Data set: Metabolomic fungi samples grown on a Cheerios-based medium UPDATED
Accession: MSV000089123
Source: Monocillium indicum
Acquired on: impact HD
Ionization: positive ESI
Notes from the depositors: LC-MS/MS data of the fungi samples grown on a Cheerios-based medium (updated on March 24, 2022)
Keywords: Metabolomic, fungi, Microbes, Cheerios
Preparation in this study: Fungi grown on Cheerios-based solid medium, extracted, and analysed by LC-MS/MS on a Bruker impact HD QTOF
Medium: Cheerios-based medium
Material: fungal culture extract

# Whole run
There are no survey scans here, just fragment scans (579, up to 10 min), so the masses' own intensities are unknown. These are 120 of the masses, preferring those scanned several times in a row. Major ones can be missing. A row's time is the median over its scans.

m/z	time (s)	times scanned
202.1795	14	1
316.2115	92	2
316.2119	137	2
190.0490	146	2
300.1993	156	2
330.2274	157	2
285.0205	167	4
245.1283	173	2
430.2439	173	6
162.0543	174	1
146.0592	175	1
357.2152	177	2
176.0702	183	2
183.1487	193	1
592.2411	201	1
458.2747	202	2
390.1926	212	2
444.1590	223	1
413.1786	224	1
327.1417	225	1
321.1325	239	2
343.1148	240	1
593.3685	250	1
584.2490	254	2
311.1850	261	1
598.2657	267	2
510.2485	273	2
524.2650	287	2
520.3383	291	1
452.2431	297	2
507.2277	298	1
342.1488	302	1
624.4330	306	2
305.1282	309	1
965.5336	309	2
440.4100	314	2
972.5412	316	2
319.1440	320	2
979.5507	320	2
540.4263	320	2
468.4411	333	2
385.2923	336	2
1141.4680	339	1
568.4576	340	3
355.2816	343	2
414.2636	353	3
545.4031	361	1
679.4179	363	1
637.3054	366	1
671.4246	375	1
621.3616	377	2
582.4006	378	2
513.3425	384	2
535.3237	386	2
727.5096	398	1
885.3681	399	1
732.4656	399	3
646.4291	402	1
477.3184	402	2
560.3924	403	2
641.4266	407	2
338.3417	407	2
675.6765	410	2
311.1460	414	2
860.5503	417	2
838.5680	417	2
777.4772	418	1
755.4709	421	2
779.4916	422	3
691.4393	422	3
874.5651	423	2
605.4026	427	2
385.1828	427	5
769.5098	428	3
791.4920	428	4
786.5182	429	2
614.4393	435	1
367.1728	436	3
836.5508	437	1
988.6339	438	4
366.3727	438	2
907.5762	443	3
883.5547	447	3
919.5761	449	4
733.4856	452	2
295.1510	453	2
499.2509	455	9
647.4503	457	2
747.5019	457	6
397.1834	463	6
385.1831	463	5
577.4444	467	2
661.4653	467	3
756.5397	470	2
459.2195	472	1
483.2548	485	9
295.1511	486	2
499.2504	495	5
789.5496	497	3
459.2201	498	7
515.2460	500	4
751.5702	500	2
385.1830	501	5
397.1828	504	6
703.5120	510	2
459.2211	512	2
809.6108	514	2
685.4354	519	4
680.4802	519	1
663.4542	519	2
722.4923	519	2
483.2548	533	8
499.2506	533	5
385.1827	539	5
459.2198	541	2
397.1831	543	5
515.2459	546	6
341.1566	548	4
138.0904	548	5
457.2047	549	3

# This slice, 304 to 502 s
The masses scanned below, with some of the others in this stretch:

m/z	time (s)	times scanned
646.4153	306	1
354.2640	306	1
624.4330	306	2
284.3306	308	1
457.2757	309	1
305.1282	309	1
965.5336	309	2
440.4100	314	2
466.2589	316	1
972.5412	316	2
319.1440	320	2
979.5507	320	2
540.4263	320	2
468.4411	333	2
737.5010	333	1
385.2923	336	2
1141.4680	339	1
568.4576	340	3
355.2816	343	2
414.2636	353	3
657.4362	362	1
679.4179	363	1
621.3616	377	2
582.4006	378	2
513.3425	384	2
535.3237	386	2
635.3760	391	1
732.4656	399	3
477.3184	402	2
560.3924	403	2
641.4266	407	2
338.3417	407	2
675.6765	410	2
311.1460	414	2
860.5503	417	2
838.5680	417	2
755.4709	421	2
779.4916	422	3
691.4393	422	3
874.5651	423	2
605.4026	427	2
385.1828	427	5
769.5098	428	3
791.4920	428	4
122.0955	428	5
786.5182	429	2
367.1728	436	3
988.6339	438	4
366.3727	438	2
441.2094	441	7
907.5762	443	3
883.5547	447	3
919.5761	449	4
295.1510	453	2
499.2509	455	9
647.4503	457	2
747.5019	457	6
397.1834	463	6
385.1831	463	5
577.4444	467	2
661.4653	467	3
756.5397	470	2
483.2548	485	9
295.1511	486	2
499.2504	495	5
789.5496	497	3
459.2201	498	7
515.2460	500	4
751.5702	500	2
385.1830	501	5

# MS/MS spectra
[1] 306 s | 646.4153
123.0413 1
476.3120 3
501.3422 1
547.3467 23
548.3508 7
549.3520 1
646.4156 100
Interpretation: Ion C32H57N5NaO7+, likely [M+Na]+ of C32H57N5O7; structure open. This ion alone may not settle the call.

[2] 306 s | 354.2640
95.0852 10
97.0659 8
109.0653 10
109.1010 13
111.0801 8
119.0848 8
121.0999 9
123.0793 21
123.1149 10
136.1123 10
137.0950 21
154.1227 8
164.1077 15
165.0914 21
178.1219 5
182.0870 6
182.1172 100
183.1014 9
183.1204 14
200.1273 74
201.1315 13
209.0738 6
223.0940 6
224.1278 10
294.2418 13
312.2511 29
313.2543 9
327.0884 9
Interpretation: The ion is C20H36NO4+.

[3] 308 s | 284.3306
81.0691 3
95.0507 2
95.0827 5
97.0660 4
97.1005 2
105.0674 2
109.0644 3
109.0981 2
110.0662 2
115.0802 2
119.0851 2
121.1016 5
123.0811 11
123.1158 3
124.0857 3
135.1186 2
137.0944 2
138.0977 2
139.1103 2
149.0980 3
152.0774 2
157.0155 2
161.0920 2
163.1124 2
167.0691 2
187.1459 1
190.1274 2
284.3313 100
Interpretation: Fragments with one fitting formula: 81.0691 C6H9+.

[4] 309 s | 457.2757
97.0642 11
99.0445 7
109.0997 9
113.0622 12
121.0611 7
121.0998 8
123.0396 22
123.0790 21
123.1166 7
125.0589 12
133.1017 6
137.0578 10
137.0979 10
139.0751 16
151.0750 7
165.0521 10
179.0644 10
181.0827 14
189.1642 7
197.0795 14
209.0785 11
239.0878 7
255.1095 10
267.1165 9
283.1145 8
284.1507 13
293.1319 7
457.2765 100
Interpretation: Fragments with one fitting formula: 123.1166 C9H15+, 121.0998 C9H13+, 99.0445 C5H7O2+.

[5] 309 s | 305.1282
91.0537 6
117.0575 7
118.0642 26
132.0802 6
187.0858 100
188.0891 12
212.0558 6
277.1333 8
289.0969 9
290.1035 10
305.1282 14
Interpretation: Fragment formulas: 289.0969 C18H13N2O2+, 187.0858 C11H11N2O+, 118.0642 C8H8N+. Ion C19H17N2O2+, likely [M+H]+ of C19H16N2O2; structure open.
Possible structures for C19H16N2O2 [M+H]+ (probability):
3,6-dibenzylidene-5-methoxypyrazin-2-one, COc1nc(=Cc2ccccc2)c(=O)[nH]c1=Cc1ccccc1 48%
3,6-dibenzylidene-1-methylpiperazine-2,5-dione, Cn1c(=Cc2ccccc2)c(O)nc(=Cc2ccccc2)c1=O 4%
other 48%

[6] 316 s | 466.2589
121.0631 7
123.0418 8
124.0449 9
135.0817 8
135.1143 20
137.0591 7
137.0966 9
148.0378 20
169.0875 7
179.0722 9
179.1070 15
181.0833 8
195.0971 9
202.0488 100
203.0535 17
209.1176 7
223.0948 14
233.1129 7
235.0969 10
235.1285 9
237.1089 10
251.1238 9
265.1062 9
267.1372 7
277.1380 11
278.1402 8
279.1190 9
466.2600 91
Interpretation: Ion C28H36NO5+, likely [M+H]+ of C28H35NO5; structure open. This scan alone may not settle the call.
Possible structures for C28H35NO5 [M+H]+ (probability):
Pyripyropene F, CCC(=O)OC1CCC2(C)C3Cc4c(cc(-c5cccnc5)oc4=O)OC3(C)CCC2C1(C)C 39%
CCC1(C)C(OC(C)=O)CCC2(C)C3Cc4c(cc(-c5cccnc5)oc4=O)OC3(C)CCC12 8%
other 53%

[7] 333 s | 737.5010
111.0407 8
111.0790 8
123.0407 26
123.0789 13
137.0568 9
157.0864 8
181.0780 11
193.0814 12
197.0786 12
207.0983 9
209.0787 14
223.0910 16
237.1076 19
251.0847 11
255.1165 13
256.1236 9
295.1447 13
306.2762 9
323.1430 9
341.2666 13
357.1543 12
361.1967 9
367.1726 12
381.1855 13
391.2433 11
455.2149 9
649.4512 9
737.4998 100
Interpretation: Unknown.

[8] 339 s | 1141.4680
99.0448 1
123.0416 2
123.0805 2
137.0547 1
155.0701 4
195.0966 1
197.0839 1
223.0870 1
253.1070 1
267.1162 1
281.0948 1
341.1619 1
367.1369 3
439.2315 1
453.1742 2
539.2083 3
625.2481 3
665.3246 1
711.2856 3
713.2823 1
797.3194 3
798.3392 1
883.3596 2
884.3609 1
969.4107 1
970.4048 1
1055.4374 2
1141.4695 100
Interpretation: Fragments with one fitting formula: 155.0701 C8H11O3+.

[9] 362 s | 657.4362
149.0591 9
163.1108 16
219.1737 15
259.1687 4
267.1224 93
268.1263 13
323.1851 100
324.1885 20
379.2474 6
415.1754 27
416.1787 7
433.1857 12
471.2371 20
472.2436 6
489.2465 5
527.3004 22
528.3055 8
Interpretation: Tentatively CC(C)(C)c1cc(CCC(=O)OCC(CO)(CO)COC(=O)CCc2cc(C(C)(C)C)c(O)c(C(C)(C)C)c2)cc(C(C)(C)C)c1O (C39H60O8, [M+H]+). Likely class: Benzene and substituted derivatives.
Possible structures for C39H60O8 [M+H]+ (probability):
CC(C)(C)c1cc(CCC(=O)OCC(CO)(CO)COC(=O)CCc2cc(C(C)(C)C)c(O)c(C(C)(C)C)c2)cc(C(C)(C)C)c1O 65%
CC(C)(C)c1cc(CCC(=O)OCC(C)(COC(=O)CCc2cc(C(C)(C)C)c(O)c(C(C)(C)C)c2)C(O)O)cc(C(C)(C)C)c1O 7%
other 28%

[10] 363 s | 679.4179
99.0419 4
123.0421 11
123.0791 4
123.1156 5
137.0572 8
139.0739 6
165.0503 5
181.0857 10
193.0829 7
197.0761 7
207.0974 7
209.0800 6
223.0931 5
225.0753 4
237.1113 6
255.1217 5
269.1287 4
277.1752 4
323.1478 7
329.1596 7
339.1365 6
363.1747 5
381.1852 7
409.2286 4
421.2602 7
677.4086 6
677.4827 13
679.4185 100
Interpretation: Comes out with scan 9, and the two masses fit one molecule, C39H60O8, as [M+H]+ there and [M+Na]+ here. The ion is then C39H60NaO8+.

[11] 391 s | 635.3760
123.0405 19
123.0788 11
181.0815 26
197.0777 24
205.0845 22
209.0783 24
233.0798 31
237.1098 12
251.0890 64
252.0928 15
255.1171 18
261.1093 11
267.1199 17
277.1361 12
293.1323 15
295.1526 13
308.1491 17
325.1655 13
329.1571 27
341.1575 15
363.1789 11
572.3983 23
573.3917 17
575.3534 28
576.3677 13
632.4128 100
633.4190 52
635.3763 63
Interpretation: Mass differences fit C2H4O2 to 575.3534.

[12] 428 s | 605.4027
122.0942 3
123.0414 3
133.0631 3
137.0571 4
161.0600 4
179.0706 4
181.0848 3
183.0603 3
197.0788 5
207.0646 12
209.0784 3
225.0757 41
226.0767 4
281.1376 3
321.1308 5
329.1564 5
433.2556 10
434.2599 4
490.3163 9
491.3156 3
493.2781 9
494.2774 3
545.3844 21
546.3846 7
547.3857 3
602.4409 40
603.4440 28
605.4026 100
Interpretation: Assigned ions: 545.3844 C33H53O6+, 493.2781 C25H42NaO8+, 433.2556 C23H38NaO6+, 225.0757 C11H13O5+, 207.0646 C11H11O4+, 197.0788 C8H14NaO4+. Tentative composition C33H58NaO8+.

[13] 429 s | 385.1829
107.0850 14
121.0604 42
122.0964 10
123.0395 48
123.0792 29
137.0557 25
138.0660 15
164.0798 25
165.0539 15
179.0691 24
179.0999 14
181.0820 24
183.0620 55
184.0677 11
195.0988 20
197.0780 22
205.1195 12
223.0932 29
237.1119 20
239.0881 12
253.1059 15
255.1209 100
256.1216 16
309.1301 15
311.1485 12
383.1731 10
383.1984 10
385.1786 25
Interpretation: Mass differences fit C6H12O6 to 205.1195. Fragments with one fitting formula: 122.0964 C8H12N+, 107.0850 C8H11+.

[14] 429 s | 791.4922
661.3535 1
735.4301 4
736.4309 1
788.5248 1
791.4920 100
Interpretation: Mass differences fit C4H8 to 735.4301. Tentative composition C42H72NaO12+. This scan alone may not settle the call.

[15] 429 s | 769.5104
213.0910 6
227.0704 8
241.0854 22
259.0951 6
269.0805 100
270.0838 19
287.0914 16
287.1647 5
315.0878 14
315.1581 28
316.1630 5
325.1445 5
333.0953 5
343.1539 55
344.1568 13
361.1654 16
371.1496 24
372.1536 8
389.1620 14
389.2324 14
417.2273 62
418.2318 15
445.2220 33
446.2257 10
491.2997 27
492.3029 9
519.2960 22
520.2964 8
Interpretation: Tentative composition C42H73O12+. This ion alone may not settle the call.

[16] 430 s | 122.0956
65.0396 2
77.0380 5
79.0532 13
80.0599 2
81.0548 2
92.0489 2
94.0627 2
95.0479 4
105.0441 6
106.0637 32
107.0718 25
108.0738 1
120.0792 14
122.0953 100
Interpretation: Mass differences fit C2H7N to 77.0380. Ion C8H12N+, likely [M+H]+ of C8H11N; structure open.
Possible structures for C8H11N [M+H]+ (probability):
2,4,6-Trimethylpyridine, Cc1cc(C)nc(C)c1 21%
3,5-Xylidine, Cc1cc(C)cc(N)c1 4%
2,3-Xylidine, Cc1cccc(N)c1C 3%
2,4-Dimethylaniline, Cc1ccc(N)c(C)c1 3%
other 69%

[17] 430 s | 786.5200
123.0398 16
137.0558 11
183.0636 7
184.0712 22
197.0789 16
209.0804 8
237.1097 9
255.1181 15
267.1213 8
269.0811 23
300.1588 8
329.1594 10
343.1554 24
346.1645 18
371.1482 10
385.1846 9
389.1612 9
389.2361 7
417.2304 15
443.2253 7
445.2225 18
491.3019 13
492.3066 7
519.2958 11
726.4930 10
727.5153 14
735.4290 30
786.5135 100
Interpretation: Mass differences fit C2H4O2 to 726.4930.

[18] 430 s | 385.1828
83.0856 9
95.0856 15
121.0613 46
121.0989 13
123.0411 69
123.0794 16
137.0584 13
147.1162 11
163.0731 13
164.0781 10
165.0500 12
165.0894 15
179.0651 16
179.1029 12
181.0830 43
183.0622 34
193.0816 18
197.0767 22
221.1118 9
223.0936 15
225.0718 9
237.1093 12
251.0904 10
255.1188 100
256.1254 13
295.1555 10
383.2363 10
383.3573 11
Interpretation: Assigned product ions: 255.1188 C11H20NaO5+, 197.0767 C8H14NaO4+, 183.0622 C7H12NaO4+, 121.0613 C6H10NaO+. Tentative composition C17H30NaO8+.

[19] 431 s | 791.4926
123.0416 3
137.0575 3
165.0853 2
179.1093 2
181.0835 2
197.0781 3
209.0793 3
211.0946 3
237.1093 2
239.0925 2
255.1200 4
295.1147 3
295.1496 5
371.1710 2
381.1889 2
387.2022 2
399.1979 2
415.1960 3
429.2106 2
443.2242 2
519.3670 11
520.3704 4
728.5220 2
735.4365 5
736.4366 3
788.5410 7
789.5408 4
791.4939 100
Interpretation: Tentative composition C42H72NaO12+. This scan alone may not settle the call.

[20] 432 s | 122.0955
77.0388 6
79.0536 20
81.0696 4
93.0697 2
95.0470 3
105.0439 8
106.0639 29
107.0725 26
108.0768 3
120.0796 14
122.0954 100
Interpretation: Ion C8H12N+, likely [M+H]+ of C8H11N; structure open.
Possible structures for C8H11N [M+H]+ (probability):
2,4,6-Trimethylpyridine, Cc1cc(C)nc(C)c1 21%
3,5-Xylidine, Cc1cc(C)cc(N)c1 4%
2,3-Xylidine, Cc1cccc(N)c1C 3%
2,4-Dimethylaniline, Cc1ccc(N)c(C)c1 3%
other 69%

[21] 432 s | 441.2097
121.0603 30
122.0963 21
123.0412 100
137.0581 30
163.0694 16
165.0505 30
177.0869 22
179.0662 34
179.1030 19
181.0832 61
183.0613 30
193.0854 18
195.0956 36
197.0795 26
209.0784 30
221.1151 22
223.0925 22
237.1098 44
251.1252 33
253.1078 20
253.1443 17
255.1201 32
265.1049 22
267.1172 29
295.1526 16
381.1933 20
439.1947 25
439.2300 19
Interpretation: Mass differences fit C6H10O4 to 295.1526. Ion C20H34NaO9+, likely [M+Na]+ of C20H34O9; structure open. This scan alone may not settle the call.

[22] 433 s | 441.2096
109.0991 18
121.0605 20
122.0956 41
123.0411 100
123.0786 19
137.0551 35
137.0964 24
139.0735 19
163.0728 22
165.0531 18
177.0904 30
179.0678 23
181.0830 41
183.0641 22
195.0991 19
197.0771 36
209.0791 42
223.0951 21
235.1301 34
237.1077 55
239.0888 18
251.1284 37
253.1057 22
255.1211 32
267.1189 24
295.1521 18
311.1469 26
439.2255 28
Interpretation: Mass differences fit C6H10O4 to 295.1521. Ion C20H34NaO9+, likely [M+Na]+ of C20H34O9; structure open. This scan alone may not settle the call.

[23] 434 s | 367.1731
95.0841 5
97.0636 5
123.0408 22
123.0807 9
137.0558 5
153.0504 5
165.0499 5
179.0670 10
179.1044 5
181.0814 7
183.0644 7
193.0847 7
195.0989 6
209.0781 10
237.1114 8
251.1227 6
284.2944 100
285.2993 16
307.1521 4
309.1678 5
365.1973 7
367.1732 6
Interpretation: Tentative composition C17H28NaO7+. This spectrum alone may not be enough to confirm it. Much of the strong signal is not assigned to this ion.

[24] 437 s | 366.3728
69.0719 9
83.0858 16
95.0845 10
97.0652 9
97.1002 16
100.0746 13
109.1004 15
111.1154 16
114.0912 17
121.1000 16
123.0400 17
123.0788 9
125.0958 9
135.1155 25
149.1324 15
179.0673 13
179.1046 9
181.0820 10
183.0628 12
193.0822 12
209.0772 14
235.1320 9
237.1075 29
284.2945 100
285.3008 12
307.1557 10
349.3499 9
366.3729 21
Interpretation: Peaks explained: 284.2945 C18H38NO+, 135.1155 C10H15+, 114.0912 C6H12NO+, 111.1154 C8H15+, 97.1002 C7H13+, 83.0858 C6H11+. Ion C24H48NO+, likely [M+H]+ of C24H47NO; structure open.

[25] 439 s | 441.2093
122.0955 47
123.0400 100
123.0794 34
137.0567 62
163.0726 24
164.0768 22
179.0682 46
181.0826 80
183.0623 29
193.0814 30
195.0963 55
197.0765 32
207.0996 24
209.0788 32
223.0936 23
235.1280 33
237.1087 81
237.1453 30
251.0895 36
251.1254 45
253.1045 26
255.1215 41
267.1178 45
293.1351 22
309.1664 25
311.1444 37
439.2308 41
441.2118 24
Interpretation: Mass differences fit C5H8O4 to 309.1664. Ion C20H34NaO9+, likely [M+Na]+ of C20H34O9; structure open. This scan alone may not settle the call.

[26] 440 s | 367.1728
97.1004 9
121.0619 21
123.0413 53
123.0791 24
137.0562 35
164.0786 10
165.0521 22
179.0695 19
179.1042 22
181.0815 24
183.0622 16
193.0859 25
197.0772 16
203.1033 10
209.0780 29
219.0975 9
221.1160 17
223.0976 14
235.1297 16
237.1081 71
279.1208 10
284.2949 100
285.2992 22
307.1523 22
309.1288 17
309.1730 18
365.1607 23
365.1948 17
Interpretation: Mass differences fit C5H8O4 to 235.1297. Tentative composition C17H28NaO7+. This spectrum alone may not be enough to confirm it.

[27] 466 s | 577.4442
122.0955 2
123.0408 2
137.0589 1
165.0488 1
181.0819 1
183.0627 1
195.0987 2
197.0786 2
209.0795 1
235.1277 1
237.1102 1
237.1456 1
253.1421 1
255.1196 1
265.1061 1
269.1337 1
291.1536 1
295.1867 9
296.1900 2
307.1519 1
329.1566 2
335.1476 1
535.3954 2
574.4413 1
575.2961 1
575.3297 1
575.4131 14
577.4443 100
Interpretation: Mass differences fit C3H6 to 535.3954. Fragments with one fitting formula: 122.0955 C8H12N+.

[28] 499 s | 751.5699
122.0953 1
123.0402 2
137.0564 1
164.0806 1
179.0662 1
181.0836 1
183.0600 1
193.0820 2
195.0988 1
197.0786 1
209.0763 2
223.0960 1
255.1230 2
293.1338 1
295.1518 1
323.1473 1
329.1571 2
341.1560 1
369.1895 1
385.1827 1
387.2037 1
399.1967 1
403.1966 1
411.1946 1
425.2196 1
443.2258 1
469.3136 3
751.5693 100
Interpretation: Fragments with one fitting formula: 122.0953 C8H12N+.

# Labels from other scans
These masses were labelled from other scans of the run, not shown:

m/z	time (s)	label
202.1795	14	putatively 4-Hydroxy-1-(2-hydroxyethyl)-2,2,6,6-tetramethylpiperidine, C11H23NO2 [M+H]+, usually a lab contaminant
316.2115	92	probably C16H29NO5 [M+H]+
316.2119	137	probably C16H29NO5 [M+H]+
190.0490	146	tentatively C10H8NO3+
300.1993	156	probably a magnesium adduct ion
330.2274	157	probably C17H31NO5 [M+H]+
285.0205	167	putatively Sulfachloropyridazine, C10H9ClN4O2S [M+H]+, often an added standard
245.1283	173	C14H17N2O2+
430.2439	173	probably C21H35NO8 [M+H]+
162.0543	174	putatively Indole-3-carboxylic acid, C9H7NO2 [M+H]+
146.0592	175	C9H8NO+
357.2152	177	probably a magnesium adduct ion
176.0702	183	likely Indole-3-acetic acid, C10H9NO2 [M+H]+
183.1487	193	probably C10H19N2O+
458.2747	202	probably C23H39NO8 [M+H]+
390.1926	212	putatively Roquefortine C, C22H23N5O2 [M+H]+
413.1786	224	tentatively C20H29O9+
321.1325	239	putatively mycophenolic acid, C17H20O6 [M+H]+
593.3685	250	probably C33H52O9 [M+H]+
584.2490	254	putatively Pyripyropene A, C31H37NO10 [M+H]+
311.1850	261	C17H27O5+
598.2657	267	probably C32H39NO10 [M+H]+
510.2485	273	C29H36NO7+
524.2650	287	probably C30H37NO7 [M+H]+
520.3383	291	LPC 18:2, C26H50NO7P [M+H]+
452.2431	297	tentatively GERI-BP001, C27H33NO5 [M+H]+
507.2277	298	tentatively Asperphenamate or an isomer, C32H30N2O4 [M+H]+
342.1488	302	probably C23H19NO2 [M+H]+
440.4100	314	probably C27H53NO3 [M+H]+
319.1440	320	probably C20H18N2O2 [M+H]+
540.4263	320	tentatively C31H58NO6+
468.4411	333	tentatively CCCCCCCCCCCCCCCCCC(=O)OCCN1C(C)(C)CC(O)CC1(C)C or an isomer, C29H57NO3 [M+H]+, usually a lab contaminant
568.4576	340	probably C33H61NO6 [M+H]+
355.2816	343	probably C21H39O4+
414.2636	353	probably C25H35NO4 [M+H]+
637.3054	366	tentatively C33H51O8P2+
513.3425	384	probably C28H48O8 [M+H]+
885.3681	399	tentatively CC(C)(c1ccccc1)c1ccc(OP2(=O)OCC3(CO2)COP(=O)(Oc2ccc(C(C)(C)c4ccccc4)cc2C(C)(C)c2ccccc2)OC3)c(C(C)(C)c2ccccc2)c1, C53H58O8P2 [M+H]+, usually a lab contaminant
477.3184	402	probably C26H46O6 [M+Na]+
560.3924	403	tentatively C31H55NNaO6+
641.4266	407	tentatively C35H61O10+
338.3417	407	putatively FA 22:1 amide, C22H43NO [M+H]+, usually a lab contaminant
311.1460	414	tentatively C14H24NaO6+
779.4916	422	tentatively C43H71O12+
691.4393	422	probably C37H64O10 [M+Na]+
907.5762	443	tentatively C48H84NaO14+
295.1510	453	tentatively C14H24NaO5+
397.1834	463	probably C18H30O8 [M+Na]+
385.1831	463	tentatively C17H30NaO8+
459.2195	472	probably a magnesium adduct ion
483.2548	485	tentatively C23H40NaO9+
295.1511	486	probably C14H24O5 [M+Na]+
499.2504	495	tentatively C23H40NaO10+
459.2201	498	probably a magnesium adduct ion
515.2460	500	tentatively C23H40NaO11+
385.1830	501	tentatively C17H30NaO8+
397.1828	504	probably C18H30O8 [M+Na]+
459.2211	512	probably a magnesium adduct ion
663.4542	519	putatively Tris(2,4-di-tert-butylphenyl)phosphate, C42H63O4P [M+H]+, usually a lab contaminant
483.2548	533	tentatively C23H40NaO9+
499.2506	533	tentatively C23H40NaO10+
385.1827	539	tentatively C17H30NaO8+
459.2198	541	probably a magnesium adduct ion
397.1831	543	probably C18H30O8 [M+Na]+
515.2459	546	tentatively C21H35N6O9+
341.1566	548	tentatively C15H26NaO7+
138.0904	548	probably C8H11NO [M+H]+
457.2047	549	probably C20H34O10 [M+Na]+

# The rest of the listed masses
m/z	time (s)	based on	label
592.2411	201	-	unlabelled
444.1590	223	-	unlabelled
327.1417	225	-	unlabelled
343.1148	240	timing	probably [M+Na]+ of the molecule that gives 321.1325 (putatively mycophenolic acid)
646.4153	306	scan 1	probably C32H57N5O7 [M+Na]+
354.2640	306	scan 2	C20H36NO4+
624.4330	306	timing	probably [M+H]+ of the molecule that gives 646.4153 (C32H57N5O7)
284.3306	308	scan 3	unlabelled
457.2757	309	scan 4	unlabelled
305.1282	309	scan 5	probably C19H16N2O2 [M+H]+
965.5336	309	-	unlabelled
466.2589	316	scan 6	probably C28H35NO5 [M+H]+
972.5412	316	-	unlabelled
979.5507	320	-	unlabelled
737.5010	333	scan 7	unlabelled
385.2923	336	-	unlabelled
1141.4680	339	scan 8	unlabelled
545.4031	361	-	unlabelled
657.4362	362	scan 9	tentatively CC(C)(C)c1cc(CCC(=O)OCC(CO)(CO)COC(=O)CCc2cc(C(C)(C)C)c(O)c(C(C)(C)C)c2)cc(C(C)(C)C)c1O, C39H60O8 [M+H]+, usually a lab contaminant
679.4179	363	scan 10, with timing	probably [M+Na]+ of the molecule that gives 657.4362 (C39H60O8), usually a lab contaminant
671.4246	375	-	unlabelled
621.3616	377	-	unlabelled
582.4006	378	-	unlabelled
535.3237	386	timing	probably [M+Na]+ of the molecule that gives 513.3425 (C28H48O8)
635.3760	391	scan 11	unlabelled
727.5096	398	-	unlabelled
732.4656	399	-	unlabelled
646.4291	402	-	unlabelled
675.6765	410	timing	probably [2M+H]+ of the molecule that gives 338.3417 (putatively FA 22:1 amide), usually a lab contaminant
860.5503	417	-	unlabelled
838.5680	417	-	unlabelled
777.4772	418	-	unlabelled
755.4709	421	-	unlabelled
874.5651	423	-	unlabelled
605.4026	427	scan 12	tentatively C33H58NaO8+
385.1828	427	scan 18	tentatively C17H30NaO8+
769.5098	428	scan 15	tentatively C42H73O12+
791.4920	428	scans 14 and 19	tentatively C42H72NaO12+
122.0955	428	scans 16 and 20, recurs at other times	probably C8H11N [M+H]+ (perhaps background, or a peak's tail)
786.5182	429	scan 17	unlabelled
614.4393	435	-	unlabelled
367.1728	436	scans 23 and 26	tentatively C17H28NaO7+ (the spectrum may be mixed)
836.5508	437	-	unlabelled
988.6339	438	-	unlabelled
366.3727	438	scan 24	probably C24H47NO [M+H]+
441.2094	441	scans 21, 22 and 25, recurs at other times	probably C20H34O9 [M+Na]+ (perhaps background, or a peak's tail)
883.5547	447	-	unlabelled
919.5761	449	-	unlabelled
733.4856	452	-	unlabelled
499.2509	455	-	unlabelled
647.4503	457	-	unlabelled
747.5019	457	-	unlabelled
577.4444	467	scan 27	unlabelled
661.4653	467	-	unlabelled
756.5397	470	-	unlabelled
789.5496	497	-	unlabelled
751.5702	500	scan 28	unlabelled
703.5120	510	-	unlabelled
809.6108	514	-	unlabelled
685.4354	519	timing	probably [M+Na]+ of the molecule that gives 663.4542 (putatively Tris(2,4-di-tert-butylphenyl)phosphate), usually a lab contaminant
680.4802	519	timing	probably [M+NH4]+ of the molecule that gives 663.4542 (putatively Tris(2,4-di-tert-butylphenyl)phosphate), usually a lab contaminant
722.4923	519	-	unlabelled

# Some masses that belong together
- At 239 s, 2 masses probably come from one molecule, putatively mycophenolic acid (C17H20O6): 321.1325 [M+H]+ and 343.1148 [M+Na]+.
- At 306 s, 2 masses probably come from one molecule, C32H57N5O7: 646.4153 [M+Na]+ and 624.4330 [M+H]+.
- At 362 s, 2 masses probably come from one molecule, tentatively CC(C)(C)c1cc(CCC(=O)OCC(CO)(CO)COC(=O)CCc2cc(C(C)(C)C)c(O)c(C(C)(C)C)c2)cc(C(C)(C)C)c1O (C39H60O8), usually a lab contaminant: 657.4362 [M+H]+ and 679.4179 [M+Na]+.
- At 384 s, 2 masses probably come from one molecule, C28H48O8: 513.3425 [M+H]+ and 535.3237 [M+Na]+.
- At 407 s, 2 masses probably come from one molecule, putatively FA 22:1 amide (C22H43NO), usually a lab contaminant: 338.3417 [M+H]+ and 675.6765 [2M+H]+.
- At 519 s, 3 masses probably come from one molecule, putatively Tris(2,4-di-tert-butylphenyl)phosphate (C42H63O4P), usually a lab contaminant: 663.4542 [M+H]+, 685.4354 [M+Na]+ and 680.4802 [M+NH4]+.